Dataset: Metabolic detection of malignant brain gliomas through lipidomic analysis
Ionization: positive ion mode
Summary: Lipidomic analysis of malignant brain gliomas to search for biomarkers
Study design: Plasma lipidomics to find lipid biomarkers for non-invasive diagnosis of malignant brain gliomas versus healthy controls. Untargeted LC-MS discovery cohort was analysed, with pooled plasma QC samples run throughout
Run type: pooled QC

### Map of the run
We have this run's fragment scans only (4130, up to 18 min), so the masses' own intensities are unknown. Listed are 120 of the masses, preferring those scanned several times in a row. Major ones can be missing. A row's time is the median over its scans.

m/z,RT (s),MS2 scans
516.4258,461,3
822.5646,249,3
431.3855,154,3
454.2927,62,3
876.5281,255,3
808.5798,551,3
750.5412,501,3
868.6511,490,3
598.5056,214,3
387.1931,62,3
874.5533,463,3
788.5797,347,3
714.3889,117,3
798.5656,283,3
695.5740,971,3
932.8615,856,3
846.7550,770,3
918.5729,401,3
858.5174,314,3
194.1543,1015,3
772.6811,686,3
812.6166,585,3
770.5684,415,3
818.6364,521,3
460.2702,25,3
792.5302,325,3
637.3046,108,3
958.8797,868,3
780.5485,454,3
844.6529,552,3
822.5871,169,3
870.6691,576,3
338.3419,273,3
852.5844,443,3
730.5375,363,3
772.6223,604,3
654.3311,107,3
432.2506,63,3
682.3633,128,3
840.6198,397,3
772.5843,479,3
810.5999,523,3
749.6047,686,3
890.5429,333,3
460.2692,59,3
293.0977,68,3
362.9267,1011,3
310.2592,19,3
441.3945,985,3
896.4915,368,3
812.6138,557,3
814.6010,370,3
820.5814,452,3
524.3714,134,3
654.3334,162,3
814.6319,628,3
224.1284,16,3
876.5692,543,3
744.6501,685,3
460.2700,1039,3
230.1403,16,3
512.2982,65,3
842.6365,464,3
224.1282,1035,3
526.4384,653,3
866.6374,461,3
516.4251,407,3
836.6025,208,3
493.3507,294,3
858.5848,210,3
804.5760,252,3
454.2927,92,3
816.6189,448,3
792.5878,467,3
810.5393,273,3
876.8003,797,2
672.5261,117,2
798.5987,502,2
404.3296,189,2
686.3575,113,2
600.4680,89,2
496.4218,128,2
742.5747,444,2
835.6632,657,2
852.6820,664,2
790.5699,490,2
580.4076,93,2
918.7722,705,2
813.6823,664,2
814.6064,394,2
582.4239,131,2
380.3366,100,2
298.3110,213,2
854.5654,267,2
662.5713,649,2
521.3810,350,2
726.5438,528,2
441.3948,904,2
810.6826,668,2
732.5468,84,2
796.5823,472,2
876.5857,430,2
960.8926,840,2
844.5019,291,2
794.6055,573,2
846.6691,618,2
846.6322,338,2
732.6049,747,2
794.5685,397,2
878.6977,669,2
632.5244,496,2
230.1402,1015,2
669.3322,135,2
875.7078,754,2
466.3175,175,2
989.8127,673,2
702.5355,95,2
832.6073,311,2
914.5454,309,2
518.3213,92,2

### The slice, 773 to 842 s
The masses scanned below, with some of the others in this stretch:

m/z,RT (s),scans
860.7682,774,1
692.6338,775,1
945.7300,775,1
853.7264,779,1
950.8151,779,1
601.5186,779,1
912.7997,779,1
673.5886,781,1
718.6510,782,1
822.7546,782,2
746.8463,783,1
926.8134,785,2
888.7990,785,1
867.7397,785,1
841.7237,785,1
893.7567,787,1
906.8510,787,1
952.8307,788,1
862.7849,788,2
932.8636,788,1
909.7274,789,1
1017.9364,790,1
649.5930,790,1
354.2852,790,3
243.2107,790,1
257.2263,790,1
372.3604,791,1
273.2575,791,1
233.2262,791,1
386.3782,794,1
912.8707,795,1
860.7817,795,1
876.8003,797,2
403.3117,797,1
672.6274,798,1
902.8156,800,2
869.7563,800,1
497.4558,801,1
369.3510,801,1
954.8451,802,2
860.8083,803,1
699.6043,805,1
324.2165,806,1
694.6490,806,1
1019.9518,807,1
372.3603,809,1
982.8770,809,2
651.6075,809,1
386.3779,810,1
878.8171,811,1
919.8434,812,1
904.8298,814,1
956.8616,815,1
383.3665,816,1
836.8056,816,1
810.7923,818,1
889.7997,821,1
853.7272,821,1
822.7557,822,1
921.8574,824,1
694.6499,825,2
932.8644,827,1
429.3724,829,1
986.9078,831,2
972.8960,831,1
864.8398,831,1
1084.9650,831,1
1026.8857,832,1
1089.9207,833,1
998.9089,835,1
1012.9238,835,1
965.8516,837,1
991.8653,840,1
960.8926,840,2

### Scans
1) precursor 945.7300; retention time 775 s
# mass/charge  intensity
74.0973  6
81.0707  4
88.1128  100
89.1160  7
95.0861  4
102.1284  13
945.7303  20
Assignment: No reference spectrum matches. No formula scored well. Low-mass fragments fit 102.1284 C6H16N+, 88.1128 C5H14N+, 74.0973 C4H12N+.

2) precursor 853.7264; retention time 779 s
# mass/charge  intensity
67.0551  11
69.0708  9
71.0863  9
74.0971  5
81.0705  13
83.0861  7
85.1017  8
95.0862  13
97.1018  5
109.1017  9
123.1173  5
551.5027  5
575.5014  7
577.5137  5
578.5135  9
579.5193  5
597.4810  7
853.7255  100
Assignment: Ion C53H98NaO6+, likely [M+Na]+ of C53H98O6; structure open.
Annotated peaks:
m/z 853.7255 precursor
m/z 575.5014 C35H68NaO4+
m/z 123.1173 C9H15+
m/z 109.1017 C8H13+
m/z 97.1018 C7H13+
m/z 95.0862 C7H11+
m/z 85.1017 C6H13+
m/z 83.0861 C6H11+
m/z 81.0705 C6H9+
m/z 71.0863 C5H11+
m/z 69.0708 C5H9+
m/z 67.0551 C5H7+

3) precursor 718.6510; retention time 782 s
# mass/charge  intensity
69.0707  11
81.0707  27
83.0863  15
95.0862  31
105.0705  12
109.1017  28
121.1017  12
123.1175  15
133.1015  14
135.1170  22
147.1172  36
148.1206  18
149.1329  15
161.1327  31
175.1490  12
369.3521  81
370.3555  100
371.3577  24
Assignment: Composition C49H84NO2+; not identified further. Class: Steroids and steroid derivatives.
Annotated peaks:
m/z 369.3521 C27H45+
m/z 175.1490 C13H19+
m/z 161.1327 C12H17+
m/z 149.1329 C11H17+
m/z 147.1172 C11H15+
m/z 135.1170 C10H15+
m/z 133.1015 C10H13+
m/z 123.1175 C9H15+
m/z 121.1017 C9H13+
m/z 109.1017 C8H13+
m/z 105.0705 C8H9+
m/z 95.0862 C7H11+
m/z 83.0863 C6H11+
m/z 81.0707 C6H9+
m/z 69.0707 C5H9+

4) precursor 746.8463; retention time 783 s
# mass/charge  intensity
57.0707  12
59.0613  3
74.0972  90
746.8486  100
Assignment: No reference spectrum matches. Candidate ion formulas, none certain: C52H108N+, score 0.46. Low-mass fragments fit 74.0972 C4H12N+, 57.0707 C4H9+.

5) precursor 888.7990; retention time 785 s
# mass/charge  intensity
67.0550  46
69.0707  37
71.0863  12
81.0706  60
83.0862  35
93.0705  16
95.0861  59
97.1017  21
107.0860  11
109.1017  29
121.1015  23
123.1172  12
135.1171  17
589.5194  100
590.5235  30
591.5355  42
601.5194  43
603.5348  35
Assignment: triacylglycerol; TG 53:3; C56H102O6; [M+NH4]+. Sum composition; the individual chains are not resolved.
Annotated peaks:
m/z 603.5348 C39H71O4+
m/z 601.5194 C39H69O4+
m/z 591.5355 C38H71O4+
m/z 589.5194 C38H69O4+
m/z 135.1171 C10H15+
m/z 123.1172 C9H15+
m/z 121.1015 C9H13+
m/z 109.1017 C8H13+
m/z 107.0860 C8H11+
m/z 97.1017 C7H13+
m/z 95.0861 C7H11+
m/z 93.0705 C7H9+
m/z 83.0862 C6H11+
m/z 81.0706 C6H9+
m/z 71.0863 C5H11+
m/z 69.0707 C5H9+
m/z 67.0550 C5H7+

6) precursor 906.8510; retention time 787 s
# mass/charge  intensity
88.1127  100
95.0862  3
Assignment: Ion formula probably C57H112NO6+.

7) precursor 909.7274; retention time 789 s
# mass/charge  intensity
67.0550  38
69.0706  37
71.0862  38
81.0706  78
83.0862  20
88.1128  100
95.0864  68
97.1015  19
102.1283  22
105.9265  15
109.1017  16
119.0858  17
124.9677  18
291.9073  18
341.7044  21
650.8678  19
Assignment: Elutes with scan 5, and the two masses fit one molecule, C56H102O6, as [M+NH4]+ there and [M+K]+ here. That would make the ion C56H102KO6+.
Annotated peaks:
m/z 119.0858 C9H11+
m/z 109.1017 C8H13+
m/z 97.1015 C7H13+
m/z 95.0864 C7H11+
m/z 83.0862 C6H11+
m/z 81.0706 C6H9+
m/z 71.0862 C5H11+
m/z 69.0706 C5H9+
m/z 67.0550 C5H7+

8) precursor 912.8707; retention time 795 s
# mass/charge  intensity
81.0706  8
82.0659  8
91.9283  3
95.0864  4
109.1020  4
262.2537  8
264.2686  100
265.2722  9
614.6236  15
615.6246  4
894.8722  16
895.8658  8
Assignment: Ion formula probably C60H114NO4+.
Annotated peaks:
m/z 894.8722 C60H112NO3+
m/z 614.6236 C42H80NO+
m/z 264.2686 C18H34N+
m/z 262.2537 C18H32N+
m/z 95.0864 C7H11+
m/z 82.0659 C5H8N+
m/z 81.0706 C6H9+

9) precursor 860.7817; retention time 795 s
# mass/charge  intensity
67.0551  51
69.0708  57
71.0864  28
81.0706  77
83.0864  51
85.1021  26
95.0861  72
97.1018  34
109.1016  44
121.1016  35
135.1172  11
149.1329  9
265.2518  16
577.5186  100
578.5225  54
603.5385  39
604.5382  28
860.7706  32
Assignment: Ion formula probably C55H103O6+.

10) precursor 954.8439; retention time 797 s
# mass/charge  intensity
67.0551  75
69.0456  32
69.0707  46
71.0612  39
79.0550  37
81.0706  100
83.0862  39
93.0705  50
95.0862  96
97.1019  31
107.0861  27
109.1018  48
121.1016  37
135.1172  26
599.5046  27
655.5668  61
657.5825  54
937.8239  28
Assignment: Ion formula probably C61H112NO6+.
Annotated peaks:
m/z 937.8239 C61H109O6+
m/z 657.5825 C43H77O4+
m/z 655.5668 C43H75O4+
m/z 599.5046 C39H67O4+
m/z 135.1172 C10H15+
m/z 121.1016 C9H13+
m/z 109.1018 C8H13+
m/z 107.0861 C8H11+
m/z 97.1019 C7H13+
m/z 95.0862 C7H11+
m/z 93.0705 C7H9+
m/z 83.0862 C6H11+
m/z 81.0706 C6H9+
m/z 79.0550 C6H7+
m/z 69.0707 C5H9+
m/z 67.0551 C5H7+

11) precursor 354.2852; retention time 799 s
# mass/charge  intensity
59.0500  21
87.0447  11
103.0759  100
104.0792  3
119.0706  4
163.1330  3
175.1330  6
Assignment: Ion C17H40NO6+, likely [M+NH4]+ of C17H36O6; structure open. Class: Organooxygen compounds.
Chance of each structure for C17H36O6 [M+NH4]+:
42% CCCCOCCOCCOCOCCOCCOCCCC
58% other
Annotated peaks:
m/z 175.1330 C9H19O3+
m/z 103.0759 C5H11O2+
m/z 87.0447 C4H7O2+
m/z 59.0500 C3H7O+

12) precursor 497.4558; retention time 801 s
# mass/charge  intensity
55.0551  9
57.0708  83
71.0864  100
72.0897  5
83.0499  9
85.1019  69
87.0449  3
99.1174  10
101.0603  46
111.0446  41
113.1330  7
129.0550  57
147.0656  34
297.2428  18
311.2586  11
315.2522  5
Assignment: Composition C31H61O4+; not identified further. Class: Fatty Acyls.
Annotated peaks:
m/z 311.2586 C19H35O3+
m/z 297.2428 C18H33O3+
m/z 147.0656 C6H11O4+
m/z 129.0550 C6H9O3+
m/z 113.1330 C8H17+
m/z 111.0446 C6H7O2+
m/z 101.0603 C5H9O2+
m/z 99.1174 C7H15+
m/z 85.1019 C6H13+
m/z 83.0499 C5H7O+
m/z 71.0864 C5H11+
m/z 57.0708 C4H9+
m/z 55.0551 C4H7+

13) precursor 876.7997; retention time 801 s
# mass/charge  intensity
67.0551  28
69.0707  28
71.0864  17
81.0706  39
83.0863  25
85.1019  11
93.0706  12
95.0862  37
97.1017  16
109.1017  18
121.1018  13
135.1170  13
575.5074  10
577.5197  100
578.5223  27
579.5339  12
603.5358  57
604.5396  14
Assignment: Level 3: TG 52:2 | C55H102O6 | [M+NH4]+.
Annotated peaks:
m/z 603.5358 C39H71O4+
m/z 579.5339 C37H71O4+
m/z 577.5197 C37H69O4+
m/z 575.5074 C37H67O4+
m/z 135.1170 C10H15+
m/z 121.1018 C9H13+
m/z 109.1017 C8H13+
m/z 97.1017 C7H13+
m/z 95.0862 C7H11+
m/z 93.0706 C7H9+
m/z 85.1019 C6H13+
m/z 83.0863 C6H11+
m/z 81.0706 C6H9+
m/z 71.0864 C5H11+
m/z 69.0707 C5H9+
m/z 67.0551 C5H7+

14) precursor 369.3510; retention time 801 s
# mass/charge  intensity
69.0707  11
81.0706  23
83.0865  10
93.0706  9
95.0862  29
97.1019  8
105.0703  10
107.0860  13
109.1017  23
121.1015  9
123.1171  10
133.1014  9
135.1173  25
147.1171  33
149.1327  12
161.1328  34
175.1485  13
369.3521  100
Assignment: Composition C27H45+; not identified further. Class: Steroids and steroid derivatives.
Annotated peaks:
m/z 369.3521 precursor
m/z 175.1485 C13H19+
m/z 161.1328 C12H17+
m/z 149.1327 C11H17+
m/z 147.1171 C11H15+
m/z 135.1173 C10H15+
m/z 133.1014 C10H13+
m/z 123.1171 C9H15+
m/z 121.1015 C9H13+
m/z 109.1017 C8H13+
m/z 107.0860 C8H11+
m/z 105.0703 C8H9+
m/z 97.1019 C7H13+
m/z 95.0862 C7H11+
m/z 93.0706 C7H9+
m/z 83.0865 C6H11+
m/z 81.0706 C6H9+
m/z 69.0707 C5H9+

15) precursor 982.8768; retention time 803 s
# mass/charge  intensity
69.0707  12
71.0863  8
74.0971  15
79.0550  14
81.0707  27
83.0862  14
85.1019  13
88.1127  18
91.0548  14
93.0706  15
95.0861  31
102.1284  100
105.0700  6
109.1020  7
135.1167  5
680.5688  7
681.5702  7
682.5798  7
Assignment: Composition C63H116NO6+; not identified further. Class: Glycerolipids.
Annotated peaks:
m/z 682.5798 C44H76NO4+
m/z 135.1167 C10H15+
m/z 109.1020 C8H13+
m/z 105.0700 C8H9+
m/z 95.0861 C7H11+
m/z 93.0706 C7H9+
m/z 91.0548 C7H7+
m/z 85.1019 C6H13+
m/z 83.0862 C6H11+
m/z 81.0707 C6H9+
m/z 79.0550 C6H7+
m/z 71.0863 C5H11+
m/z 69.0707 C5H9+

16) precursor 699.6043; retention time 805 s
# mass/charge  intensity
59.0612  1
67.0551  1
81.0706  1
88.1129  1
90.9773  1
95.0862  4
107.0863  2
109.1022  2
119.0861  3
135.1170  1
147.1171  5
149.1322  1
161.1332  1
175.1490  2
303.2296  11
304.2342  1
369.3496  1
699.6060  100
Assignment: Likely SE 29:1/18:2, CCCCCC=CCC=CCCCCCCCC(=O)OC1CCC2(C)C(=CCC3C2CCC2(C)C(C(C)CCC(CC)C(C)C)CCC32)C1 or a close isomer (C47H80O2, [M+Na]+). Class: Steroids and steroid derivatives.
Chance of each structure for C47H80O2 [M+Na]+:
39% SE 29:1/18:2, CCCCCC=CCC=CCCCCCCCC(=O)OC1CCC2(C)C(=CCC3C2CCC2(C)C(C(C)CCC(CC)C(C)C)CCC32)C1
3% CCCCCC1CC1CC1CC1CCCCCCCC(=O)OC1CCC2(C)C(=CCC3C2CCC2(C)C(C(C)CCCC(C)C)CCC32)C1
58% other
Annotated peaks:
m/z 699.6060 precursor
m/z 303.2296 C18H32NaO2+
m/z 175.1490 C13H19+
m/z 161.1332 C12H17+
m/z 149.1322 C11H17+
m/z 147.1171 C11H15+
m/z 135.1170 C10H15+
m/z 119.0861 C9H11+
m/z 109.1022 C8H13+
m/z 107.0863 C8H11+
m/z 95.0862 C7H11+
m/z 81.0706 C6H9+
m/z 67.0551 C5H7+

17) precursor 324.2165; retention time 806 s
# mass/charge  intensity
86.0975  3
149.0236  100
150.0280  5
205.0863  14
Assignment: Tentatively 2-O-(3-methylbutyl) 1-O-pentyl benzene-1,2-dicarboxylate, CCCCCOC(=O)c1ccccc1C(=O)OCCC(C)C or a related isomer (C18H26O4, [M+NH4]+). Class: Benzene and substituted derivatives.
Annotated peaks:
m/z 149.0236 C8H5O3+

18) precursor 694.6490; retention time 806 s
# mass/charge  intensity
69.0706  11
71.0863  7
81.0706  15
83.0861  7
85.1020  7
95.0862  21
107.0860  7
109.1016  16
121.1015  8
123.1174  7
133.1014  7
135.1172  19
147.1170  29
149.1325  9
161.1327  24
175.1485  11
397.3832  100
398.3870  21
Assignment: Appears at about the same time as scan 16, and the two masses fit one molecule, C47H80O2, as [M+Na]+ there and [M+NH4]+ here. Likely the lipid CE 20:2 (C47H80O2, [M+NH4]+).
Annotated peaks:
m/z 397.3832 C29H49+
m/z 175.1485 C13H19+
m/z 161.1327 C12H17+
m/z 149.1325 C11H17+
m/z 147.1170 C11H15+
m/z 135.1172 C10H15+
m/z 133.1014 C10H13+
m/z 123.1174 C9H15+
m/z 121.1015 C9H13+
m/z 109.1016 C8H13+
m/z 107.0860 C8H11+
m/z 95.0862 C7H11+
m/z 85.1020 C6H13+
m/z 83.0861 C6H11+
m/z 81.0706 C6H9+
m/z 71.0863 C5H11+
m/z 69.0706 C5H9+

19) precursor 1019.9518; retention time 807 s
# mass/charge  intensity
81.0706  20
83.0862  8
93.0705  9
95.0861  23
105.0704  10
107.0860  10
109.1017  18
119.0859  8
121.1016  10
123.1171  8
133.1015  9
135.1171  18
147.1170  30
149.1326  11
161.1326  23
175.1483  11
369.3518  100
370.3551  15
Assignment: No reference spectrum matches. No formula scored well. Low-mass fragments fit 161.1326 C12H17+, 149.1326 C11H17+, 147.1170 C11H15+, 135.1171 C10H15+, 133.1015 C10H13+, 123.1171 C9H15+, 121.1016 C9H13+, 119.0859 C9H11+, 109.1017 C8H13+, 107.0860 C8H11+, 105.0704 C8H9+, 95.0861 C7H11+, 93.0705 C7H9+, 83.0862 C6H11+, 81.0706 C6H9+.

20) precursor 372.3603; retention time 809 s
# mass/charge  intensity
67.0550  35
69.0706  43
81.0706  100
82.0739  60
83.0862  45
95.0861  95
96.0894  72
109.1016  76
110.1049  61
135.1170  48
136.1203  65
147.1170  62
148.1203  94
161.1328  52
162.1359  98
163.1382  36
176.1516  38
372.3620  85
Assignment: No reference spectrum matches. No formula scored well. Low-mass fragments fit 161.1328 C12H17+, 147.1170 C11H15+, 135.1170 C10H15+, 109.1016 C8H13+, 95.0861 C7H11+, 83.0862 C6H11+, 81.0706 C6H9+, 69.0706 C5H9+, 67.0550 C5H7+.

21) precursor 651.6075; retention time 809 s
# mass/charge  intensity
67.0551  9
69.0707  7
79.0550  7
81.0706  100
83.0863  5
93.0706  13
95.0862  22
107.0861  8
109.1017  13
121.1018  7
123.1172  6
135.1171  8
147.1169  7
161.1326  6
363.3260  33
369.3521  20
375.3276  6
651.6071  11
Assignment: Tentatively the lipid CE 18:1 (C45H78O2, [M+H]+).
Annotated peaks:
m/z 651.6071 precursor
m/z 375.3276 C25H43O2+
m/z 369.3521 C27H45+
m/z 363.3260 C24H43O2+
m/z 161.1326 C12H17+
m/z 147.1169 C11H15+
m/z 135.1171 C10H15+
m/z 123.1172 C9H15+
m/z 121.1018 C9H13+
m/z 109.1017 C8H13+
m/z 107.0861 C8H11+
m/z 95.0862 C7H11+
m/z 93.0706 C7H9+
m/z 83.0863 C6H11+
m/z 81.0706 C6H9+
m/z 79.0550 C6H7+
m/z 69.0707 C5H9+
m/z 67.0551 C5H7+

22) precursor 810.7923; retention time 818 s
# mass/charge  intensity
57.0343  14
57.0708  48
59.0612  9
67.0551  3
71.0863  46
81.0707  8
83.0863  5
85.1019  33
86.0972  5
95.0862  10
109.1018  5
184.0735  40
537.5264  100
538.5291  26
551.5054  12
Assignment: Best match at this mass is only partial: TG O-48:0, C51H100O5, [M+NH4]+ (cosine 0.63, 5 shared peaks). No formula scored well. Low-mass fragments fit 95.0862 C7H11+, 85.1019 C6H13+, 81.0707 C6H9+, 71.0863 C5H11+, 59.0612 C2H7N2+, 57.0708 C4H9+, 57.0343 C3H5O+.

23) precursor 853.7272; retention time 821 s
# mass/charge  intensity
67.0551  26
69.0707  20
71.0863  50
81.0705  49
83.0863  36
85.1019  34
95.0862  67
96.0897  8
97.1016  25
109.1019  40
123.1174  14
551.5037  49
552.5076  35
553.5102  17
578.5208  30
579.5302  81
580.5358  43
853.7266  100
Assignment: Composition C53H98NaO6+; not identified further. Class: Glycerolipids. This ion alone may not settle the call.
Annotated peaks:
m/z 853.7266 precursor
m/z 123.1174 C9H15+
m/z 109.1019 C8H13+
m/z 97.1016 C7H13+
m/z 95.0862 C7H11+
m/z 85.1019 C6H13+
m/z 83.0863 C6H11+
m/z 81.0705 C6H9+
m/z 71.0863 C5H11+
m/z 69.0707 C5H9+
m/z 67.0551 C5H7+

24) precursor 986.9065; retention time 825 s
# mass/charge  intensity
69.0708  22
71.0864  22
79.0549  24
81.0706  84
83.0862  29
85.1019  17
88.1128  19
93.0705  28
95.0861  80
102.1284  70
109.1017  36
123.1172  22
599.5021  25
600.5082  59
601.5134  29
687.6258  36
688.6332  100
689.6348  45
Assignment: Composition C63H120NO6+; not identified further. Class: Glycerolipids. This scan alone may not settle the call.
Annotated peaks:
m/z 123.1172 C9H15+
m/z 109.1017 C8H13+
m/z 95.0861 C7H11+
m/z 93.0705 C7H9+
m/z 85.1019 C6H13+
m/z 83.0862 C6H11+
m/z 81.0706 C6H9+
m/z 79.0549 C6H7+
m/z 71.0864 C5H11+
m/z 69.0708 C5H9+

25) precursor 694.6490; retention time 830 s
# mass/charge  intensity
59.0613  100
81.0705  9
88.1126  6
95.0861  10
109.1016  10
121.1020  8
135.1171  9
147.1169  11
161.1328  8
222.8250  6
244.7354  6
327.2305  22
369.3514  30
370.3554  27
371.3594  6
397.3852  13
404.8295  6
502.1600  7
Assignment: Composition C47H84NO2+; not identified further. This scan alone may not settle the call. Some main peaks are unassigned, so the spectrum may be mixed.

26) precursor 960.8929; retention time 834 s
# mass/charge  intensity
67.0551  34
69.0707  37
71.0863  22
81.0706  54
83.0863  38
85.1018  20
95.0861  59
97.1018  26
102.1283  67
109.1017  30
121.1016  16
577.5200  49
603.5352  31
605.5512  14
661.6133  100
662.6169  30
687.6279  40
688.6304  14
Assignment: Composition C61H118NO6+; not identified further. Class: Glycerolipids. This scan alone may not settle the call.
Annotated peaks:
m/z 687.6279 C45H83O4+
m/z 661.6133 C43H81O4+
m/z 605.5512 C39H73O4+
m/z 603.5352 C39H71O4+
m/z 577.5200 C37H69O4+
m/z 121.1016 C9H13+
m/z 109.1017 C8H13+
m/z 97.1018 C7H13+
m/z 95.0861 C7H11+
m/z 85.1018 C6H13+
m/z 83.0863 C6H11+
m/z 81.0706 C6H9+
m/z 71.0863 C5H11+
m/z 69.0707 C5H9+
m/z 67.0551 C5H7+

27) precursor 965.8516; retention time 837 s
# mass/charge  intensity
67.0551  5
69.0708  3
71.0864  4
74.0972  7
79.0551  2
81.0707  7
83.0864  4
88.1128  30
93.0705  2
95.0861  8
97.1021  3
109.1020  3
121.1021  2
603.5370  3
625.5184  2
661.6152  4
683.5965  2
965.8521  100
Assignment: Ion formula probably C61H114NaO6+. Class: Glycerolipids.
Annotated peaks:
m/z 965.8521 precursor
m/z 625.5184 C39H70NaO4+
m/z 121.1021 C9H13+
m/z 109.1020 C8H13+
m/z 97.1021 C7H13+
m/z 95.0861 C7H11+
m/z 93.0705 C7H9+
m/z 83.0864 C6H11+
m/z 81.0707 C6H9+
m/z 79.0551 C6H7+
m/z 71.0864 C5H11+
m/z 69.0708 C5H9+
m/z 67.0551 C5H7+

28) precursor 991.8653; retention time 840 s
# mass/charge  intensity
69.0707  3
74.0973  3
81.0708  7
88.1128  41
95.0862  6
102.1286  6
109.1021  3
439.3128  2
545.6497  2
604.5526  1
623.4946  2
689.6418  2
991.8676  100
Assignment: Composition C63H116NaO6+; not identified further. This ion alone may not settle the call.

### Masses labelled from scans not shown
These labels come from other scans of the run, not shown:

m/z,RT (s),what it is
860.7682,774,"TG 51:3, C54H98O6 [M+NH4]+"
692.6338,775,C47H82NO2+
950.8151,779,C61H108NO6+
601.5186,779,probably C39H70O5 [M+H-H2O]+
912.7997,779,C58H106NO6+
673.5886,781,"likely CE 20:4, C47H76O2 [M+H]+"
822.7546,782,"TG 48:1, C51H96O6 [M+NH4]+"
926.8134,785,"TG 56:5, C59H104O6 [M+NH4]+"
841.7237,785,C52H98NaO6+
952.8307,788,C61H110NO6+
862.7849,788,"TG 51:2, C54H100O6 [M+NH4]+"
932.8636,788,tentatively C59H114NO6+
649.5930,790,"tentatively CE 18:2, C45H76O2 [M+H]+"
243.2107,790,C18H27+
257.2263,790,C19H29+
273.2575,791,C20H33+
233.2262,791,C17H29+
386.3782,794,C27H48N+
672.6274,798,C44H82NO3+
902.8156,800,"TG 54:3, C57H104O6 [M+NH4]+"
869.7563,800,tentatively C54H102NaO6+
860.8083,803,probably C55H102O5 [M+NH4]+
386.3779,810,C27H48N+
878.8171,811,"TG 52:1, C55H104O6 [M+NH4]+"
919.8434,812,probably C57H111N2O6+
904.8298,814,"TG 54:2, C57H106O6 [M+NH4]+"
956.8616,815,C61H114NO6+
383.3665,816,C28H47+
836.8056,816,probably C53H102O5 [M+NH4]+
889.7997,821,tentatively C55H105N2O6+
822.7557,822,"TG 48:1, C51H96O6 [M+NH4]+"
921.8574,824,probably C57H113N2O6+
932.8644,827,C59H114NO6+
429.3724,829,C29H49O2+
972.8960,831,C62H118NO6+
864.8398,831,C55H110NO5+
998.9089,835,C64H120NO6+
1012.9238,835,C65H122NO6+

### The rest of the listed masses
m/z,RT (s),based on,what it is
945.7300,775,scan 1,unassigned
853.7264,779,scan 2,probably C53H98O6 [M+Na]+
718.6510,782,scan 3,C49H84NO2+
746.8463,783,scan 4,unassigned
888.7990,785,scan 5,"TG 53:3, C56H102O6 [M+NH4]+"
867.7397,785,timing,probably [M+Na]+ of the molecule that gives 862.7849 (TG 51:2)
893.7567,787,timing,probably [M+Na]+ of the molecule that gives 888.7990 (TG 53:3)
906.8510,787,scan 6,tentatively C57H112NO6+
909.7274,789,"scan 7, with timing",probably [M+K]+ of the molecule that gives 888.7990 (TG 53:3)
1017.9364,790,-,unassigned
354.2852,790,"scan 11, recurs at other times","probably C17H36O6 [M+NH4]+ (perhaps background, or a peak's tail)"
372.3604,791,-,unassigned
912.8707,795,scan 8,tentatively C60H114NO4+
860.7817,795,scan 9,perhaps an isotope peak of C55H103O6+
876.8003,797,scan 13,"TG 52:2, C55H102O6 [M+NH4]+"
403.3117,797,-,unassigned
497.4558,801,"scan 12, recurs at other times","C31H61O4+ (perhaps background, or a peak's tail)"
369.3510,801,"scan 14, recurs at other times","C27H45+ (perhaps background, or a peak's tail)"
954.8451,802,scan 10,tentatively C61H112NO6+
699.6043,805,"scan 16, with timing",probably [M+Na]+ of the molecule that gives 694.6490 (likely CE 20:2)
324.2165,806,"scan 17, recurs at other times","tentatively 2-O-(3-methylbutyl) 1-O-pentyl benzene-1,2-dicarboxylate or an isomer, C18H26O4 [M+NH4]+, usually a lab contaminant (perhaps background, or a peak's tail)"
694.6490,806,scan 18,"likely CE 20:2, C47H80O2 [M+NH4]+"
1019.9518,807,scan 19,unassigned
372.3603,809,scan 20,unassigned
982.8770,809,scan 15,C63H116NO6+
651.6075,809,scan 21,"tentatively CE 18:1, C45H78O2 [M+H]+"
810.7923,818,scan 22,unassigned
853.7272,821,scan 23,probably C53H98NaO6+
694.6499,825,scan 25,probably C47H84NO2+ (the spectrum may be mixed)
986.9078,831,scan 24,probably C63H120NO6+
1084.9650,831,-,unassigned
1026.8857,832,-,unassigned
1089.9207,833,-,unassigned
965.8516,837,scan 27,tentatively C61H114NaO6+
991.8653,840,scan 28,probably C63H116NaO6+
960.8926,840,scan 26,probably C61H118NO6+

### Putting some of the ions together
- At 785 s, 3 masses probably come from one molecule, TG 53:3 (C56H102O6): 888.7990 [M+NH4]+, 893.7567 [M+Na]+ and 909.7274 [M+K]+.
- At 788 s, 2 masses probably come from one molecule, TG 51:2 (C54H100O6): 862.7849 [M+NH4]+ and 867.7397 [M+Na]+.
- At 806 s, 2 masses probably come from one molecule, likely CE 20:2 (C47H80O2): 694.6490 [M+NH4]+ and 699.6043 [M+Na]+.